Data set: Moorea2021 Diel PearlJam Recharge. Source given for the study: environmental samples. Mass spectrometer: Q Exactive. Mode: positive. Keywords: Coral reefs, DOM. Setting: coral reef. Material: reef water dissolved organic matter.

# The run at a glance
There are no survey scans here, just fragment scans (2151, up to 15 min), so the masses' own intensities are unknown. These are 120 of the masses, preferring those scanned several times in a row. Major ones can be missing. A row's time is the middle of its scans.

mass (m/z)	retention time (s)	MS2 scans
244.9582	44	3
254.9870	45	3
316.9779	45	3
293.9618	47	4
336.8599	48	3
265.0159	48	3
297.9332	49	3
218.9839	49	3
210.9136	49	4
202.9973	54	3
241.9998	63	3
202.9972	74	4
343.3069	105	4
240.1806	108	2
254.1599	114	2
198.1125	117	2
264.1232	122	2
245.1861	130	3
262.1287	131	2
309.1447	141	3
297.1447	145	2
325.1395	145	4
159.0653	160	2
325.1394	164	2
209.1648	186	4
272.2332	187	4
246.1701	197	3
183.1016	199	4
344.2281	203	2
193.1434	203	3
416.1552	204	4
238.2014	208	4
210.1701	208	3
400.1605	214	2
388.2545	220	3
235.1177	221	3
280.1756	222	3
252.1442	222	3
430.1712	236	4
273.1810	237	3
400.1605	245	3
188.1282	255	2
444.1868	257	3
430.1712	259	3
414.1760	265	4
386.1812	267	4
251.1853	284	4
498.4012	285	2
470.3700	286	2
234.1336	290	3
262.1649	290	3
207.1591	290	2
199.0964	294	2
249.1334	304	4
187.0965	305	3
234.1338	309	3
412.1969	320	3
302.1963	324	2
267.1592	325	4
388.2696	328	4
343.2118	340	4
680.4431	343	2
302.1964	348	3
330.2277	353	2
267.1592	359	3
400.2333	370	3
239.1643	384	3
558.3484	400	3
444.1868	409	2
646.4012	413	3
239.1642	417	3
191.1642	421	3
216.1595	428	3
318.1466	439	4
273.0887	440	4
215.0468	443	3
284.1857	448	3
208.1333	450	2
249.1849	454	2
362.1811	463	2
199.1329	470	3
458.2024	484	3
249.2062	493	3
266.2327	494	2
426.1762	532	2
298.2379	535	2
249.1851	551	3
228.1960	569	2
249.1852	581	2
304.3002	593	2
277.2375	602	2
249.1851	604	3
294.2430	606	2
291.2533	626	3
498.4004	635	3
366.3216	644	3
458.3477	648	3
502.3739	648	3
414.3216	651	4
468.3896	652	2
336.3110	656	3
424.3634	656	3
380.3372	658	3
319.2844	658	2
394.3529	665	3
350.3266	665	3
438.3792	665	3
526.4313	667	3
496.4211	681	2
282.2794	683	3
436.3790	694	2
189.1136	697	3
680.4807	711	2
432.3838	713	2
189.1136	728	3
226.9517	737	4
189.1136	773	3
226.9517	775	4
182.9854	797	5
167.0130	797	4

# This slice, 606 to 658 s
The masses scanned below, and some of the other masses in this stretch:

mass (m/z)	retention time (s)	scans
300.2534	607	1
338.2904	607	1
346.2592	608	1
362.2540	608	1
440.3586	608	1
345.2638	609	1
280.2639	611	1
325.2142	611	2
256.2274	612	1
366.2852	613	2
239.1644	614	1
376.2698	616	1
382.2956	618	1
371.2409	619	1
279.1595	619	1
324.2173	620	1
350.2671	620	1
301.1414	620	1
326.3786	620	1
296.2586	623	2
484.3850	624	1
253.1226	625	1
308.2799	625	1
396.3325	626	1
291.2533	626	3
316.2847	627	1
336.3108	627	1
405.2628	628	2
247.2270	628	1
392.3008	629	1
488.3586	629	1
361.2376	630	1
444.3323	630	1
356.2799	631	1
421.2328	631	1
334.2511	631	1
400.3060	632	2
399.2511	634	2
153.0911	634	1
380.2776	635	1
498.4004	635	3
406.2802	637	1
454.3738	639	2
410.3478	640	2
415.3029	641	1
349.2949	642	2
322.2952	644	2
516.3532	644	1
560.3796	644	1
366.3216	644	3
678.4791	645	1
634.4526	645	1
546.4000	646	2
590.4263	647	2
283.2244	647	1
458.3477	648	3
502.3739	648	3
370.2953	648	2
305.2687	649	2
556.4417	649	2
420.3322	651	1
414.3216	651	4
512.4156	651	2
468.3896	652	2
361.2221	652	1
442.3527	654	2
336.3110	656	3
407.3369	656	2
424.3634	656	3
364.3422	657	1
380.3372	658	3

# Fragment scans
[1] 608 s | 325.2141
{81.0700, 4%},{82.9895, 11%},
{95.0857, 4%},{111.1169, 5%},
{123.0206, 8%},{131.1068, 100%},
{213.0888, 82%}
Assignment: Ion formula probably C15H34O5P+.
Fragment ions:
  213.0888 C7H18O5P+
  131.1068 C7H15O2+
  123.0206 C3H8O3P+
  111.1169 C8H15+
  82.9895 H4O3P+

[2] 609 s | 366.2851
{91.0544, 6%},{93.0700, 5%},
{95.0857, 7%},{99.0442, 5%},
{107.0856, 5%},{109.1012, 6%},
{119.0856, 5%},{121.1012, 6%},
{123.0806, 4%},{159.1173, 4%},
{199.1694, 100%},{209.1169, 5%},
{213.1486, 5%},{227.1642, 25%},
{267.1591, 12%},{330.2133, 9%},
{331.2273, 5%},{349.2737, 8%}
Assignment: Ion formula probably C18H40NO6+.
Fragment ions:
  199.1694 C12H23O2+
  159.1173 C12H15+
  123.0806 C8H11O+
  121.1012 C9H13+
  119.0856 C9H11+
  109.1012 C8H13+
  107.0856 C8H11+
  99.0442 C5H7O2+
  95.0857 C7H11+
  93.0700 C7H9+
  91.0544 C7H7+
Chance of each structure for C18H36O6 [M+NH4]+:
  13% 2-[2-[2-(2-hydroxyethoxy)ethoxy]ethoxy]ethyl decanoate, CCCCCCCCCC(=O)OCCOCCOCCOCCO
  5% O=C(CCCCCCCCCCCO)OCCOCCOCCO (in silico)
  82% other

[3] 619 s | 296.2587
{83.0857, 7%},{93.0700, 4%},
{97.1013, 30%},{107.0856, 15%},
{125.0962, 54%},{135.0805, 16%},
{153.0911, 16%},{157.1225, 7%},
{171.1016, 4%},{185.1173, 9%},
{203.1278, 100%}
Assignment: Composition C18H34NO2+; not identified further.
Fragment ions:
  157.1225 C9H17O2+
  153.0911 C9H13O2+
  135.0805 C9H11O+
  125.0962 C8H13O+
  107.0856 C8H11+
  97.1013 C7H13+
  83.0857 C6H11+

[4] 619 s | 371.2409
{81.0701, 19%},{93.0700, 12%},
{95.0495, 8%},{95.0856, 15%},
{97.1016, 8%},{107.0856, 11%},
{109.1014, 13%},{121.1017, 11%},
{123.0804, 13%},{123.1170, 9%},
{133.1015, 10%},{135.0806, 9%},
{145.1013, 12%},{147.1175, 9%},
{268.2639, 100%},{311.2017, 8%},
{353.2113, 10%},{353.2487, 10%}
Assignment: Fragments with one fitting formula: 147.1175 C11H15+, 145.1013 C11H13+, 135.0806 C9H11O+, 133.1015 C10H13+, 123.1170 C9H15+, 123.0804 C8H11O+, 121.1017 C9H13+, 109.1014 C8H13+, 107.0856 C8H11+, 97.1016 C7H13+, 95.0856 C7H11+, 95.0495 C6H7O+, 93.0700 C7H9+, 81.0701 C6H9+.

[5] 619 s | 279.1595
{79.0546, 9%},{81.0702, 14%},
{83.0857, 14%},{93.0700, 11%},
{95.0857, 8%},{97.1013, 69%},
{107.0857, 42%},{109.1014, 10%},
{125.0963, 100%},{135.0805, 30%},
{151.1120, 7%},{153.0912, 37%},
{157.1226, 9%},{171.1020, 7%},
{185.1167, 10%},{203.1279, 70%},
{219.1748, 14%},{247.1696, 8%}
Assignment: Tentatively 1-O-methyl 9-O-phenyl nonanedioate, COC(=O)CCCCCCCC(=O)Oc1ccccc1 or a related isomer (C16H22O4, [M+H]+).
Fragment ions:
  203.1279 C10H19O4+ (C6H4 lost)
  185.1167 C10H17O3+ (C6H6O lost)
  171.1020 C9H15O3+
  157.1226 C9H17O2+
  153.0912 C9H13O2+
  151.1120 C10H15O+
  135.0805 C9H11O+
  125.0963 C8H13O+
  109.1014 C8H13+
  107.0857 C8H11+
  97.1013 C7H13+
  95.0857 C7H11+
  93.0700 C7H9+
  83.0857 C6H11+
  81.0702 C6H9+
  79.0546 C6H7+
Chance of each structure for C16H22O4 [M+H]+:
  30% 1-O-methyl 9-O-phenyl nonanedioate, COC(=O)CCCCCCCC(=O)Oc1ccccc1
  70% other

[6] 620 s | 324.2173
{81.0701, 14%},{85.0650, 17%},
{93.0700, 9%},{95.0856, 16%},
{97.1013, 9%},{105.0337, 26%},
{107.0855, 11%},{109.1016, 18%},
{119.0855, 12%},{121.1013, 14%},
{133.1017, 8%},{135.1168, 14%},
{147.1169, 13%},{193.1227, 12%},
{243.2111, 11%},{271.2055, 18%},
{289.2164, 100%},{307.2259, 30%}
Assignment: Ion formula probably C18H30NO4+. This spectrum alone may not be enough to confirm it.
Fragment ions:
  193.1227 C12H17O2+
  147.1169 C11H15+
  135.1168 C10H15+
  133.1017 C10H13+
  121.1013 C9H13+
  119.0855 C9H11+
  109.1016 C8H13+
  107.0855 C8H11+
  105.0337 C7H5O+
  97.1013 C7H13+
  95.0856 C7H11+
  93.0700 C7H9+
  85.0650 C5H9O+
  81.0701 C6H9+

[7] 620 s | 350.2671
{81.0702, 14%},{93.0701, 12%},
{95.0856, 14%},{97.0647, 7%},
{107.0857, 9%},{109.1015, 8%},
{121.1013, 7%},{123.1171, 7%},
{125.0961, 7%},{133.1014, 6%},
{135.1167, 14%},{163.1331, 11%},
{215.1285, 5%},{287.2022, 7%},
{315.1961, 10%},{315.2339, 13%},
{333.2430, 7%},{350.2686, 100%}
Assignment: Ion formula probably C21H36NO3+.
Fragment ions:
  350.2686 C21H36NO3+ (precursor)
  333.2430 C21H33O3+ (NH3 lost)
  163.1331 C8H19O3+
  135.1167 C10H15+
  133.1014 C10H13+
  125.0961 C8H13O+
  123.1171 C9H15+
  121.1013 C9H13+
  109.1015 C8H13+
  107.0857 C8H11+
  97.0647 C6H9O+
  95.0856 C7H11+
  93.0701 C7H9+
  81.0702 C6H9+

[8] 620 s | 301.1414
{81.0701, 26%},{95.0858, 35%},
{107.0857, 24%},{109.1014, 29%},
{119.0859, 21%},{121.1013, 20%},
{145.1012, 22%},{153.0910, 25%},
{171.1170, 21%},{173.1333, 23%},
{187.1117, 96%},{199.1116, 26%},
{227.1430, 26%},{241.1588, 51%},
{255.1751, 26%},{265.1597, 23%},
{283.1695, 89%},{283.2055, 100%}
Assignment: Comes out with scan 5, and the two masses fit one molecule, C16H22O4, as [M+H]+ there and [M+Na]+ here. The ion is then C16H22NaO4+.
Fragment ions:
  227.1430 C16H19O+
  199.1116 C14H15O+
  187.1117 C13H15O+
  173.1333 C13H17+
  171.1170 C13H15+
  153.0910 C9H13O2+
  145.1012 C11H13+
  121.1013 C9H13+
  119.0859 C9H11+
  109.1014 C8H13+
  107.0857 C8H11+
  95.0858 C7H11+
  81.0701 C6H9+

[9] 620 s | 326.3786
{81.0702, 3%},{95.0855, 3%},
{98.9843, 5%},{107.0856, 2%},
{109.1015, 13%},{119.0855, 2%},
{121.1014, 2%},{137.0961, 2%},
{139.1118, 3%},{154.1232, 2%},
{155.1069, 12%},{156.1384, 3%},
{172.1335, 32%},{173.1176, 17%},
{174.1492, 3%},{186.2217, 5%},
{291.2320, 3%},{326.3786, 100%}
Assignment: Ion formula probably C22H48N+. This spectrum alone may not be enough to confirm it.

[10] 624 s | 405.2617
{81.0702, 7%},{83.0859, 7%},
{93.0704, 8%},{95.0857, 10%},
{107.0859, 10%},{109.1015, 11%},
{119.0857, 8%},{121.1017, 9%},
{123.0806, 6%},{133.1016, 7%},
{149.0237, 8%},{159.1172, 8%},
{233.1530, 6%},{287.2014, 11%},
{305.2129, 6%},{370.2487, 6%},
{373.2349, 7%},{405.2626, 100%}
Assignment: Ion formula probably C22H38NaO5+.
Fragment ions:
  405.2626 C22H38NaO5+ (precursor)
  373.2349 C21H34NaO4+ (CH4O lost)
  287.2014 C19H27O2+
  233.1530 C15H21O2+
  159.1172 C12H15+
  149.0237 C8H5O3+
  133.1016 C10H13+
  123.0806 C8H11O+
  121.1017 C9H13+
  119.0857 C9H11+
  109.1015 C8H13+
  107.0859 C8H11+
  95.0857 C7H11+
  93.0704 C7H9+
  83.0859 C6H11+
  81.0702 C6H9+

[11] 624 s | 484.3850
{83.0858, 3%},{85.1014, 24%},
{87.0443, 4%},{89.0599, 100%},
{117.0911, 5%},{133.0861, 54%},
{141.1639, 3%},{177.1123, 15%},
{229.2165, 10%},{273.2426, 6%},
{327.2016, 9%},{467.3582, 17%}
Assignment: Tentatively CCCCCCCCCCOCCOCCOCCOCCOCCOCCOCCO or a related isomer (C24H50O8, [M+NH4]+). Class: Organooxygen compounds.
Fragment ions:
  467.3582 C24H51O8+ (NH3 lost)
  327.2016 C14H31O8+
  229.2165 C14H29O2+
  177.1123 C8H17O4+
  133.0861 C6H13O3+
  117.0911 C6H13O2+
  89.0599 C4H9O2+
  85.1014 C6H13+

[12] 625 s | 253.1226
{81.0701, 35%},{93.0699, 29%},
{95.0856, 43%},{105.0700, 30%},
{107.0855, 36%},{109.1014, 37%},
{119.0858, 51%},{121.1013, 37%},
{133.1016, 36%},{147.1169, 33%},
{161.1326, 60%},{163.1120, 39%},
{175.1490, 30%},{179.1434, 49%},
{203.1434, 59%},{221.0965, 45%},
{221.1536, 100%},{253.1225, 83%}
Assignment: Composition C17H17O2+; not identified further. A better scan would help confirm this.
Fragment ions:
  253.1225 C17H17O2+ (precursor)
  221.0965 C16H13O+ (CH4O lost)
  133.1016 C10H13+
  121.1013 C9H13+
  119.0858 C9H11+
  107.0855 C8H11+
  105.0700 C8H9+
  95.0856 C7H11+
  93.0699 C7H9+
  81.0701 C6H9+

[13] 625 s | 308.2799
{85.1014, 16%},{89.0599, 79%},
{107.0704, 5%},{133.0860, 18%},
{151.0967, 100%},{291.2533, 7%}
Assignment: Tentatively 2-[2-(2-decoxyethoxy)ethoxy]ethanol, CCCCCCCCCCOCCOCCOCCO or a related isomer (C16H34O4, [M+NH4]+). Class: Organooxygen compounds.
Fragment ions:
  291.2533 C16H35O4+ (NH3 lost)
  151.0967 C6H15O4+
  107.0704 C4H11O3+
  85.1014 C6H13+

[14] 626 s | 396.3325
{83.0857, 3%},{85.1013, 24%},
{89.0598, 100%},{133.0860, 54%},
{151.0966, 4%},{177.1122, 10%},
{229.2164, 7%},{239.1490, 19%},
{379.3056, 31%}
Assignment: Tentatively 2-[2-[2-[2-(2-decoxyethoxy)ethoxy]ethoxy]ethoxy]ethanol, CCCCCCCCCCOCCOCCOCCOCCOCCO or a related isomer (C20H42O6, [M+NH4]+). Class: Organooxygen compounds.
Fragment ions:
  379.3056 C20H43O6+ (NH3 lost)
  239.1490 C10H23O6+
  177.1122 C8H17O4+
  133.0860 C6H13O3+
  89.0598 C4H9O2+
  85.1013 C6H13+

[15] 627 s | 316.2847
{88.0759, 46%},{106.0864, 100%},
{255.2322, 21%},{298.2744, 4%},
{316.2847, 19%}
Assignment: Tentatively N,N-bis(2-hydroxyethyl)tetradecanamide, CCCCCCCCCCCCCC(=O)N(CCO)CCO or a related isomer (C18H37NO3, [M+H]+). Class: Fatty Acyls.
Fragment ions:
  316.2847 C18H38NO3+ (precursor)
  255.2322 C16H31O2+ (C2H7NO lost)
  106.0864 C4H12NO2+
  88.0759 C4H10NO+

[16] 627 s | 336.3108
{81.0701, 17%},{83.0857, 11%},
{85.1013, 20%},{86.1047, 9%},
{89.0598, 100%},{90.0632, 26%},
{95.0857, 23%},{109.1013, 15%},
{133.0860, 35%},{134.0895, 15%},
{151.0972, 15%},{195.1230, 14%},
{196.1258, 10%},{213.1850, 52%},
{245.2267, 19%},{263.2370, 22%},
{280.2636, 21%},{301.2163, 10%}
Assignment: Likely Triethylene Glycol Monododecyl Ether, CCCCCCCCCCCCOCCOCCOCCO or a close isomer (C18H38O4, [M+NH4]+).
Fragment ions:
  151.0972 C6H15O4+
  109.1013 C8H13+
  95.0857 C7H11+
  85.1013 C6H13+
  83.0857 C6H11+
  81.0701 C6H9+
Chance of each structure for C18H38O4 [M+NH4]+:
  30% Triethylene Glycol Monododecyl Ether, CCCCCCCCCCCCOCCOCCOCCO
  70% other

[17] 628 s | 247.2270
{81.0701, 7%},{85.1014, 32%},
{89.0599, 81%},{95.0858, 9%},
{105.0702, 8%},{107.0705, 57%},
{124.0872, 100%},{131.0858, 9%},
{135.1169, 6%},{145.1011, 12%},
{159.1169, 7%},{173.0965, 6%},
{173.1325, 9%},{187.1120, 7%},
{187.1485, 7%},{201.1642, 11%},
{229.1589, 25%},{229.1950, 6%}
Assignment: C14H31O3+; most likely C14H30O3 as [M+H]+. No structure assigned.
Fragment ions:
  135.1169 C10H15+
  107.0705 C4H11O3+
  95.0858 C7H11+
  85.1014 C6H13+
  81.0701 C6H9+

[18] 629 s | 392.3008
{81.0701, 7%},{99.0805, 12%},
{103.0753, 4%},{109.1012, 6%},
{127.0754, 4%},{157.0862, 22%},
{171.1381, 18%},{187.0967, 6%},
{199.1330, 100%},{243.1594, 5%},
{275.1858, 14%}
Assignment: C20H42NO6+; most likely C20H38O6 as [M+NH4]+. No structure assigned.
Fragment ions:
  275.1858 C14H27O5+
  199.1330 C11H19O3+
  187.0967 C9H15O4+
  171.1381 C10H19O2+
  157.0862 C8H13O3+
  109.1012 C8H13+
  99.0805 C6H11O+
  81.0701 C6H9+

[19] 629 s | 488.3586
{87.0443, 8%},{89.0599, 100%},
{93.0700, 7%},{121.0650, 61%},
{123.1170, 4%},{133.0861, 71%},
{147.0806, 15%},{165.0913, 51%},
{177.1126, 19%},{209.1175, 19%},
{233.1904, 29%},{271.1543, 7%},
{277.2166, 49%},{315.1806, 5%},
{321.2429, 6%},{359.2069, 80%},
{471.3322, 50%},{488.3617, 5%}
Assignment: [M+NH4]+ of C26H46O7, probably CC(C)(C)CC(C)(C)c1ccc(OCCOCCOCCOCCOCCOCCO)cc1. Class: Benzene and substituted derivatives.
Fragment ions:
  488.3617 C26H50NO7+ (precursor)
  471.3322 C26H47O7+ (NH3 lost)
  359.2069 C18H31O7+ (piece *c1ccc(OCCOCCOCCOCCOCCOCCO)cc1)
  315.1806 C16H27O6+
  271.1543 C14H23O5+
  233.1904 C16H25O+ (piece *CCOc1ccc(C(C)(C)CC(C)(C)C)cc1)
  209.1175 C12H17O3+
  165.0913 C10H13O2+
  147.0806 C10H11O+
  121.0650 C8H9O+
  93.0700 C7H9+
  87.0443 C4H7O2+
Chance of each structure for C26H46O7 [M+NH4]+:
  78% CC(C)(C)CC(C)(C)c1ccc(OCCOCCOCCOCCOCCOCCO)cc1
  22% other

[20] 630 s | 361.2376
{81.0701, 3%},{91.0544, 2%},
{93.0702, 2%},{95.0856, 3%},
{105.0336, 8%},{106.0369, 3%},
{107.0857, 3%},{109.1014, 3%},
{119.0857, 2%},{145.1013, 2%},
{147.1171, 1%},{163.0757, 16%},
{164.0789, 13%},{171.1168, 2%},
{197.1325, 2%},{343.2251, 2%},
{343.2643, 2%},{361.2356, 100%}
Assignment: Fragments with one fitting formula: 171.1168 C13H15+, 147.1171 C11H15+, 145.1013 C11H13+, 119.0857 C9H11+, 109.1014 C8H13+, 107.0857 C8H11+, 95.0856 C7H11+, 93.0702 C7H9+, 91.0544 C7H7+, 81.0701 C6H9+.

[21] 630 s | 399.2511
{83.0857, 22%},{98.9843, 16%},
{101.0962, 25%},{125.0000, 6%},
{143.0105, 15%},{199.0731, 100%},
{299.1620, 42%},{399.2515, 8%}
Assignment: Tri(butoxyethyl)phosphate, C18H39O7P, [M+H]+, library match (level 2). SMILES CCCCOCCOP(=O)(OCCOCCCC)OCCOCCCC. Belongs to Organic acids and derivatives > Organic phosphoric acids and derivatives.
Fragment ions:
  399.2515 C18H40O7P+ (precursor)
  299.1620 C12H28O6P+ (piece *OP(=O)(OCCOCCCC)OCCOCCCC)
  199.0731 C6H16O5P+
  143.0105 C2H8O5P+
  125.0000 C2H6O4P+
  101.0962 C6H13O+ (piece *CCOCCCC)
  98.9843 H4O4P+
  83.0857 C6H11+

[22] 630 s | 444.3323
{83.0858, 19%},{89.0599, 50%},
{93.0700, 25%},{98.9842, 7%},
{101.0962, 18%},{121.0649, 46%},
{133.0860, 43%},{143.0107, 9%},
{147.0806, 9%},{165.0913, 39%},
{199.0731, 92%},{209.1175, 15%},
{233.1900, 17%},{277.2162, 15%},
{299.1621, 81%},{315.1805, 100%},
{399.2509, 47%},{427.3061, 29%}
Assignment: Tentatively CC(C)(C)CC(C)(C)c1ccc(OCCOCCOCCOCCOCCO)cc1 or a related isomer (C24H42O6, [M+NH4]+). Class: Benzene and substituted derivatives.
Fragment ions:
  427.3061 C24H43O6+ (NH3 lost)
  315.1805 C16H27O6+
  233.1900 C16H25O+
  209.1175 C12H17O3+
  165.0913 C10H13O2+
  147.0806 C10H11O+
  121.0649 C8H9O+
  101.0962 C6H13O+
  93.0700 C7H9+
  83.0858 C6H11+
Chance of each structure for C24H42O6 [M+NH4]+:
  35% CC(C)(C)CC(C)(C)c1ccc(OCCOCCOCCOCCOCCO)cc1
  65% other

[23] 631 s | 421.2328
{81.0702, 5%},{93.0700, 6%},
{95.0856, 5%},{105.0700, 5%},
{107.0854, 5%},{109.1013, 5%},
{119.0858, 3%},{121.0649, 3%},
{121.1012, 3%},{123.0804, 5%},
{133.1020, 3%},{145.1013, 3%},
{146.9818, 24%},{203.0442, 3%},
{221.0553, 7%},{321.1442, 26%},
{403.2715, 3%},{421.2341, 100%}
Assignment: Appears at about the same time as scan 21, and the two masses fit one molecule, C18H39O7P, as [M+H]+ there and [M+Na]+ here. [M+Na]+ of C18H39O7P, probably Tri(butoxyethyl)phosphate, CCCCOCCOP(=O)(OCCOCCCC)OCCOCCCC. Class: Organic phosphoric acids and derivatives. A better scan would help confirm this.
Fragment ions:
  421.2341 C18H39NaO7P+ (precursor)
  321.1442 C12H27NaO6P+
  221.0553 C6H15NaO5P+
  203.0442 C6H13NaO4P+
  146.9818 C2H5NaO4P+
  145.1013 C11H13+
  133.1020 C10H13+
  123.0804 C8H11O+
  121.1012 C9H13+
  121.0649 C8H9O+
  119.0858 C9H11+
  109.1013 C8H13+
  107.0854 C8H11+
  105.0700 C8H9+
  95.0856 C7H11+
  93.0700 C7H9+
  81.0702 C6H9+
Chance of each structure for C18H39O7P [M+Na]+:
  72% Tri(butoxyethyl)phosphate, CCCCOCCOP(=O)(OCCOCCCC)OCCOCCCC
  5% tris[2-(2-methylpropoxy)ethyl] phosphate, CC(C)COCCOP(=O)(OCCOCC(C)C)OCCOCC(C)C
  23% other

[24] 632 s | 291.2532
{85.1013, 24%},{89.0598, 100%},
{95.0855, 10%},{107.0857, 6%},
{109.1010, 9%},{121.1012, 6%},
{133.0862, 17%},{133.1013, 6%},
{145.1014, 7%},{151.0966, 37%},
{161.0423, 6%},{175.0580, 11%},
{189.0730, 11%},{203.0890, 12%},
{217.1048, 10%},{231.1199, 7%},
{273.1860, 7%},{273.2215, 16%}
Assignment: Elutes with scan 13, and together they fit one molecule, C16H34O4, as [M+NH4]+ there and [M+H]+ here. The ion is then C16H35O4+.
Fragment ions:
  151.0966 C6H15O4+
  133.1013 C10H13+
  121.1012 C9H13+
  109.1010 C8H13+
  107.0857 C8H11+
  95.0855 C7H11+
  85.1013 C6H13+

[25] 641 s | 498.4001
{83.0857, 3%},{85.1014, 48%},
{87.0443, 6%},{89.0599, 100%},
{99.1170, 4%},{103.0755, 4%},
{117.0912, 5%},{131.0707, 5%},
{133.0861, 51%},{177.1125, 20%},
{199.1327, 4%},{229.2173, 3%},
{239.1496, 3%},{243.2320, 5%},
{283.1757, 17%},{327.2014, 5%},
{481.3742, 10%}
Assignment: Tentatively CCCCCCCCCCCOCCOCCOCCOCCOCCOCCOCCO or a related isomer (C25H52O8, [M+NH4]+). Class: Organooxygen compounds.
Fragment ions:
  481.3742 C25H53O8+ (NH3 lost)
  327.2014 C14H31O8+
  283.1757 C12H27O7+
  243.2320 C15H31O2+
  199.1327 C11H19O3+
  177.1125 C8H17O4+
  133.0861 C6H13O3+
  131.0707 C6H11O3+
  117.0912 C6H13O2+
  103.0755 C5H11O2+
  99.1170 C7H15+
  89.0599 C4H9O2+
  87.0443 C4H7O2+
  85.1014 C6H13+

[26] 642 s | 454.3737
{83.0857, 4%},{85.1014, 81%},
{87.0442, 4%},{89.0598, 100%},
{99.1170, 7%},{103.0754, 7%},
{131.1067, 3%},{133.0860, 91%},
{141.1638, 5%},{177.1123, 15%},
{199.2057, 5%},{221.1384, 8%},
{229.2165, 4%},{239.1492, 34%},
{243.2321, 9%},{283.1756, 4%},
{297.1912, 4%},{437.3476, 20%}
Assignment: C23H52NO7+; most likely C23H48O7 as [M+NH4]+. No structure assigned. Class: Organooxygen compounds.
Fragment ions:
  437.3476 C23H49O7+ (NH3 lost)
  297.1912 C13H29O7+
  283.1756 C12H27O7+
  243.2321 C15H31O2+
  239.1492 C10H23O6+
  229.2165 C14H29O2+
  221.1384 C10H21O5+
  199.2057 C13H27O+
  177.1123 C8H17O4+
  141.1638 C10H21+
  133.0860 C6H13O3+
  103.0754 C5H11O2+
  99.1170 C7H15+
  89.0598 C4H9O2+
  87.0442 C4H7O2+
  85.1014 C6H13+
Chance of each structure for C23H48O7 [M+NH4]+:
  10% CCCCCCCCCCCOCCOCCOCCOCCOCCOCCO
  10% CCCCCCCCCCOCC(C)OCCOCCOCCOCCOCCO (in silico)
  80% other

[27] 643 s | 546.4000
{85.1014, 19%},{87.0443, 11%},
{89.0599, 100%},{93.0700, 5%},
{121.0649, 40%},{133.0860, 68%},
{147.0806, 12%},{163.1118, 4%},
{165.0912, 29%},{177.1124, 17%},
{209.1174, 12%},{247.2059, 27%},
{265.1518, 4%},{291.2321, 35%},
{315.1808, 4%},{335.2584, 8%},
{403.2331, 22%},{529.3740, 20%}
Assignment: Tentatively CCCCCCCCCc1ccc(OCCOCCOCCOCCOCCOCCOCCO)cc1 or a related isomer (C29H52O8, [M+NH4]+). Class: Benzene and substituted derivatives.
Fragment ions:
  529.3740 C29H53O8+ (NH3 lost)
  403.2331 C20H35O8+
  315.1808 C16H27O6+
  291.2321 C19H31O2+
  247.2059 C17H27O+
  209.1174 C12H17O3+
  165.0912 C10H13O2+
  163.1118 C11H15O+
  147.0806 C10H11O+
  121.0649 C8H9O+
  93.0700 C7H9+
  87.0443 C4H7O2+
  85.1014 C6H13+
Chance of each structure for C29H52O8 [M+NH4]+:
  22% CCCCCCCCCc1ccc(OCCOCCOCCOCCOCCOCCOCCO)cc1
  18% CCCCCCC(C)(C)c1ccc(OCCOCCOCCOCCOCCOCCOCCO)cc1
  60% other

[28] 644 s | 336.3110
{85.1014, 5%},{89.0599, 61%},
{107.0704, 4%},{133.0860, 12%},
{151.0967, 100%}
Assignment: Likely Triethylene Glycol Monododecyl Ether, CCCCCCCCCCCCOCCOCCOCCO or a close isomer (C18H38O4, [M+NH4]+). Class: Organooxygen compounds.
Fragment ions:
  151.0967 C6H15O4+
  85.1014 C6H13+

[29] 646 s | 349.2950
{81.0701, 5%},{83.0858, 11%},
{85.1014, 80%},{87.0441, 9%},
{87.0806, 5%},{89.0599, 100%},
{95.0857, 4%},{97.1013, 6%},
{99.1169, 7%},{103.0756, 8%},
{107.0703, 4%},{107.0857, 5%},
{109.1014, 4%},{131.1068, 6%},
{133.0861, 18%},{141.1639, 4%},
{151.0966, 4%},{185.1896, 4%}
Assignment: C19H41O5+; most likely C19H40O5 as [M+H]+. No structure assigned. Class: Organooxygen compounds.
Fragment ions:
  151.0966 C6H15O4+
  131.1068 C7H15O2+
  107.0857 C8H11+
  103.0756 C5H11O2+
  99.1169 C7H15+
  97.1013 C7H13+
  95.0857 C7H11+
  87.0806 C5H11O+
  87.0441 C4H7O2+
  85.1014 C6H13+
  83.0858 C6H11+
  81.0701 C6H9+
Chance of each structure for C19H40O5 [M+H]+:
  8% CCCCCCCCCCOCCOCCOCCOCC(C)O (in silico)
  3% CCCCCCCCCCOCC(C)OCCOCCOCCO (in silico)
  3% CCCCCCCCCCOCCOCCOCCOCCCO (in silico)
  86% other

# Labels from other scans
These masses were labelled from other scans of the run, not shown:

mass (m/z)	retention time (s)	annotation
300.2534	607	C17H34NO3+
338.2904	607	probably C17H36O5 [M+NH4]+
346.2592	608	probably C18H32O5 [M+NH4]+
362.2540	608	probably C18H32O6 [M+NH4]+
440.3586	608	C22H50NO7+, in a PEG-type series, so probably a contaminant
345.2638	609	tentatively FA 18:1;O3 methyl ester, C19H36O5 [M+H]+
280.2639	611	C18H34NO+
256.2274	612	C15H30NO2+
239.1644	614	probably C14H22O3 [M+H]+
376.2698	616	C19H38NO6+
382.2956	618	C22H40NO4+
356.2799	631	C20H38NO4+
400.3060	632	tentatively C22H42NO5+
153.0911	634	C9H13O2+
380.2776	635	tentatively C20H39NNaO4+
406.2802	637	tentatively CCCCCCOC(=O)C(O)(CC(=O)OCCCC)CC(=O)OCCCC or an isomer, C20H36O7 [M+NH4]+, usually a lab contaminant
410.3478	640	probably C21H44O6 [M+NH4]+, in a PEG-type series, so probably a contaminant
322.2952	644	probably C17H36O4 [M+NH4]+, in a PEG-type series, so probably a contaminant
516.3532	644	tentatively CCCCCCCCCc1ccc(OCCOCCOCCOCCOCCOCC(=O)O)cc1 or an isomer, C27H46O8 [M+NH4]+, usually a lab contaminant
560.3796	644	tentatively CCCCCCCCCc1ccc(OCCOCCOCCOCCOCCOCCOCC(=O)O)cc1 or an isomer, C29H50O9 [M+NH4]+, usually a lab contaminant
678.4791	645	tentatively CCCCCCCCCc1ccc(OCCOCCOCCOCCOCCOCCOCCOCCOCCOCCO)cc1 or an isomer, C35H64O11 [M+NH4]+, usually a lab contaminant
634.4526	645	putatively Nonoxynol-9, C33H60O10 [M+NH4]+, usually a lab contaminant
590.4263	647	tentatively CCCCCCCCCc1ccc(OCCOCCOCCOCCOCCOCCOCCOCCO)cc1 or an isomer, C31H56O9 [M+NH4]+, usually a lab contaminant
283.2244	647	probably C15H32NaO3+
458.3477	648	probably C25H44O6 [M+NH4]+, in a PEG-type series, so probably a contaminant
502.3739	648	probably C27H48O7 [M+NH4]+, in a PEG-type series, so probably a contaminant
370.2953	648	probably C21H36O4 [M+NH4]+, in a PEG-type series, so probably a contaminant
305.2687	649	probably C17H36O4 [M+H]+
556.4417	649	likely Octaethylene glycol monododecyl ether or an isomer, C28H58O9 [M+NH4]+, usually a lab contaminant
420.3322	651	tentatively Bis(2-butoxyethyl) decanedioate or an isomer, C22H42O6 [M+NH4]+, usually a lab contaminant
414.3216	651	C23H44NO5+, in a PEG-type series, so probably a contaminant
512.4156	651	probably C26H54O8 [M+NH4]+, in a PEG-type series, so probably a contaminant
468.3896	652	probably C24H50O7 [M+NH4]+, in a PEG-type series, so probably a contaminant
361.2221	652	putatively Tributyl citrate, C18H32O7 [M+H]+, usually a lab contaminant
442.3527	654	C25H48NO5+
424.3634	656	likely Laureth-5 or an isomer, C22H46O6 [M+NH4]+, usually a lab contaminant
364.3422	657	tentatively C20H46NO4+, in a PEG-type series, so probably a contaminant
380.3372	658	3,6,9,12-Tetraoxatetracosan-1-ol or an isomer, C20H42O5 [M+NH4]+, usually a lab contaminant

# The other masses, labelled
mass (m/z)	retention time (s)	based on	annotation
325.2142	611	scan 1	tentatively C15H34O5P+
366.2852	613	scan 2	tentatively C18H40NO6+
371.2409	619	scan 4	unknown
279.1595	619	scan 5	tentatively 1-O-methyl 9-O-phenyl nonanedioate or an isomer, C16H22O4 [M+H]+
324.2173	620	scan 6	tentatively C18H30NO4+
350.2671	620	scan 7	tentatively C21H36NO3+
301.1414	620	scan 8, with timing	probably [M+Na]+ of the molecule that gives 279.1595 (tentatively 1-O-methyl 9-O-phenyl nonanedioate or an isomer)
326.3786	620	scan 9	tentatively C22H48N+
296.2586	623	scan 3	C18H34NO2+
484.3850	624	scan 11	tentatively CCCCCCCCCCOCCOCCOCCOCCOCCOCCOCCO or an isomer, C24H50O8 [M+NH4]+, usually a lab contaminant
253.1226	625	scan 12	probably C17H17O2+
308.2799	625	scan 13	tentatively 2-[2-(2-decoxyethoxy)ethoxy]ethanol or an isomer, C16H34O4 [M+NH4]+, usually a lab contaminant
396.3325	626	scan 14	tentatively 2-[2-[2-[2-(2-decoxyethoxy)ethoxy]ethoxy]ethoxy]ethanol or an isomer, C20H42O6 [M+NH4]+, usually a lab contaminant
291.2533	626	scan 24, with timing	probably [M+H]+ of the molecule that gives 308.2799 (tentatively 2-[2-(2-decoxyethoxy)ethoxy]ethanol or an isomer), usually a lab contaminant
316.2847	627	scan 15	tentatively N,N-bis(2-hydroxyethyl)tetradecanamide or an isomer, C18H37NO3 [M+H]+, usually a lab contaminant
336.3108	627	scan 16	likely Triethylene Glycol Monododecyl Ether or an isomer, C18H38O4 [M+NH4]+, usually a lab contaminant
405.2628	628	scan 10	tentatively C22H38NaO5+
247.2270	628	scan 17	probably C14H30O3 [M+H]+
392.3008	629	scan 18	probably C20H38O6 [M+NH4]+
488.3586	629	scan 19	likely CC(C)(C)CC(C)(C)c1ccc(OCCOCCOCCOCCOCCOCCO)cc1, C26H46O7 [M+NH4]+, usually a lab contaminant
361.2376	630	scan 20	unknown
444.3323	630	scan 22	tentatively CC(C)(C)CC(C)(C)c1ccc(OCCOCCOCCOCCOCCO)cc1 or an isomer, C24H42O6 [M+NH4]+, usually a lab contaminant
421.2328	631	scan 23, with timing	probably [M+Na]+ of the molecule that gives 399.2511 (putatively Tri(butoxyethyl)phosphate), usually a lab contaminant
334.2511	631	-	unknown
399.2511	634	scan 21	putatively Tri(butoxyethyl)phosphate, C18H39O7P [M+H]+, usually a lab contaminant
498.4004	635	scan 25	tentatively CCCCCCCCCCCOCCOCCOCCOCCOCCOCCOCCO or an isomer, C25H52O8 [M+NH4]+, usually a lab contaminant
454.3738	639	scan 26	probably C23H48O7 [M+NH4]+, in a PEG-type series, so probably a contaminant
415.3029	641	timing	probably [M+Na]+ of the molecule that gives 410.3478 (C21H44O6), in a PEG-type series, so probably a contaminant
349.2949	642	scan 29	probably C19H40O5 [M+H]+
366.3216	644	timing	probably [M+NH4]+ of the molecule that gives 349.2949 (C19H40O5)
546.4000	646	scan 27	tentatively CCCCCCCCCc1ccc(OCCOCCOCCOCCOCCOCCOCCO)cc1 or an isomer, C29H52O8 [M+NH4]+, usually a lab contaminant
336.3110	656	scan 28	likely Triethylene Glycol Monododecyl Ether or an isomer, C18H38O4 [M+NH4]+, usually a lab contaminant
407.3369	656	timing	probably [M+H]+ of the molecule that gives 424.3634 (likely Laureth-5 or an isomer), usually a lab contaminant

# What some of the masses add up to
- At 619 s, 2 masses probably come from one molecule, tentatively 1-O-methyl 9-O-phenyl nonanedioate or an isomer (C16H22O4): 279.1595 [M+H]+ and 301.1414 [M+Na]+.
- At 625 s, 2 masses probably come from one molecule, tentatively 2-[2-(2-decoxyethoxy)ethoxy]ethanol or an isomer (C16H34O4), usually a lab contaminant: 308.2799 [M+NH4]+ and 291.2533 [M+H]+.
- At 634 s, 2 masses probably come from one molecule, putatively Tri(butoxyethyl)phosphate (C18H39O7P), usually a lab contaminant: 399.2511 [M+H]+ and 421.2328 [M+Na]+.
- At 640 s, 2 masses probably come from one molecule, C21H44O6, in a PEG-type series, so probably a contaminant: 410.3478 [M+NH4]+ and 415.3029 [M+Na]+.
- At 642 s, 2 masses probably come from one molecule, C19H40O5: 349.2949 [M+H]+ and 366.3216 [M+NH4]+.
- At 656 s, 2 masses probably come from one molecule, likely Laureth-5 or an isomer (C22H46O6), usually a lab contaminant: 424.3634 [M+NH4]+ and 407.3369 [M+H]+.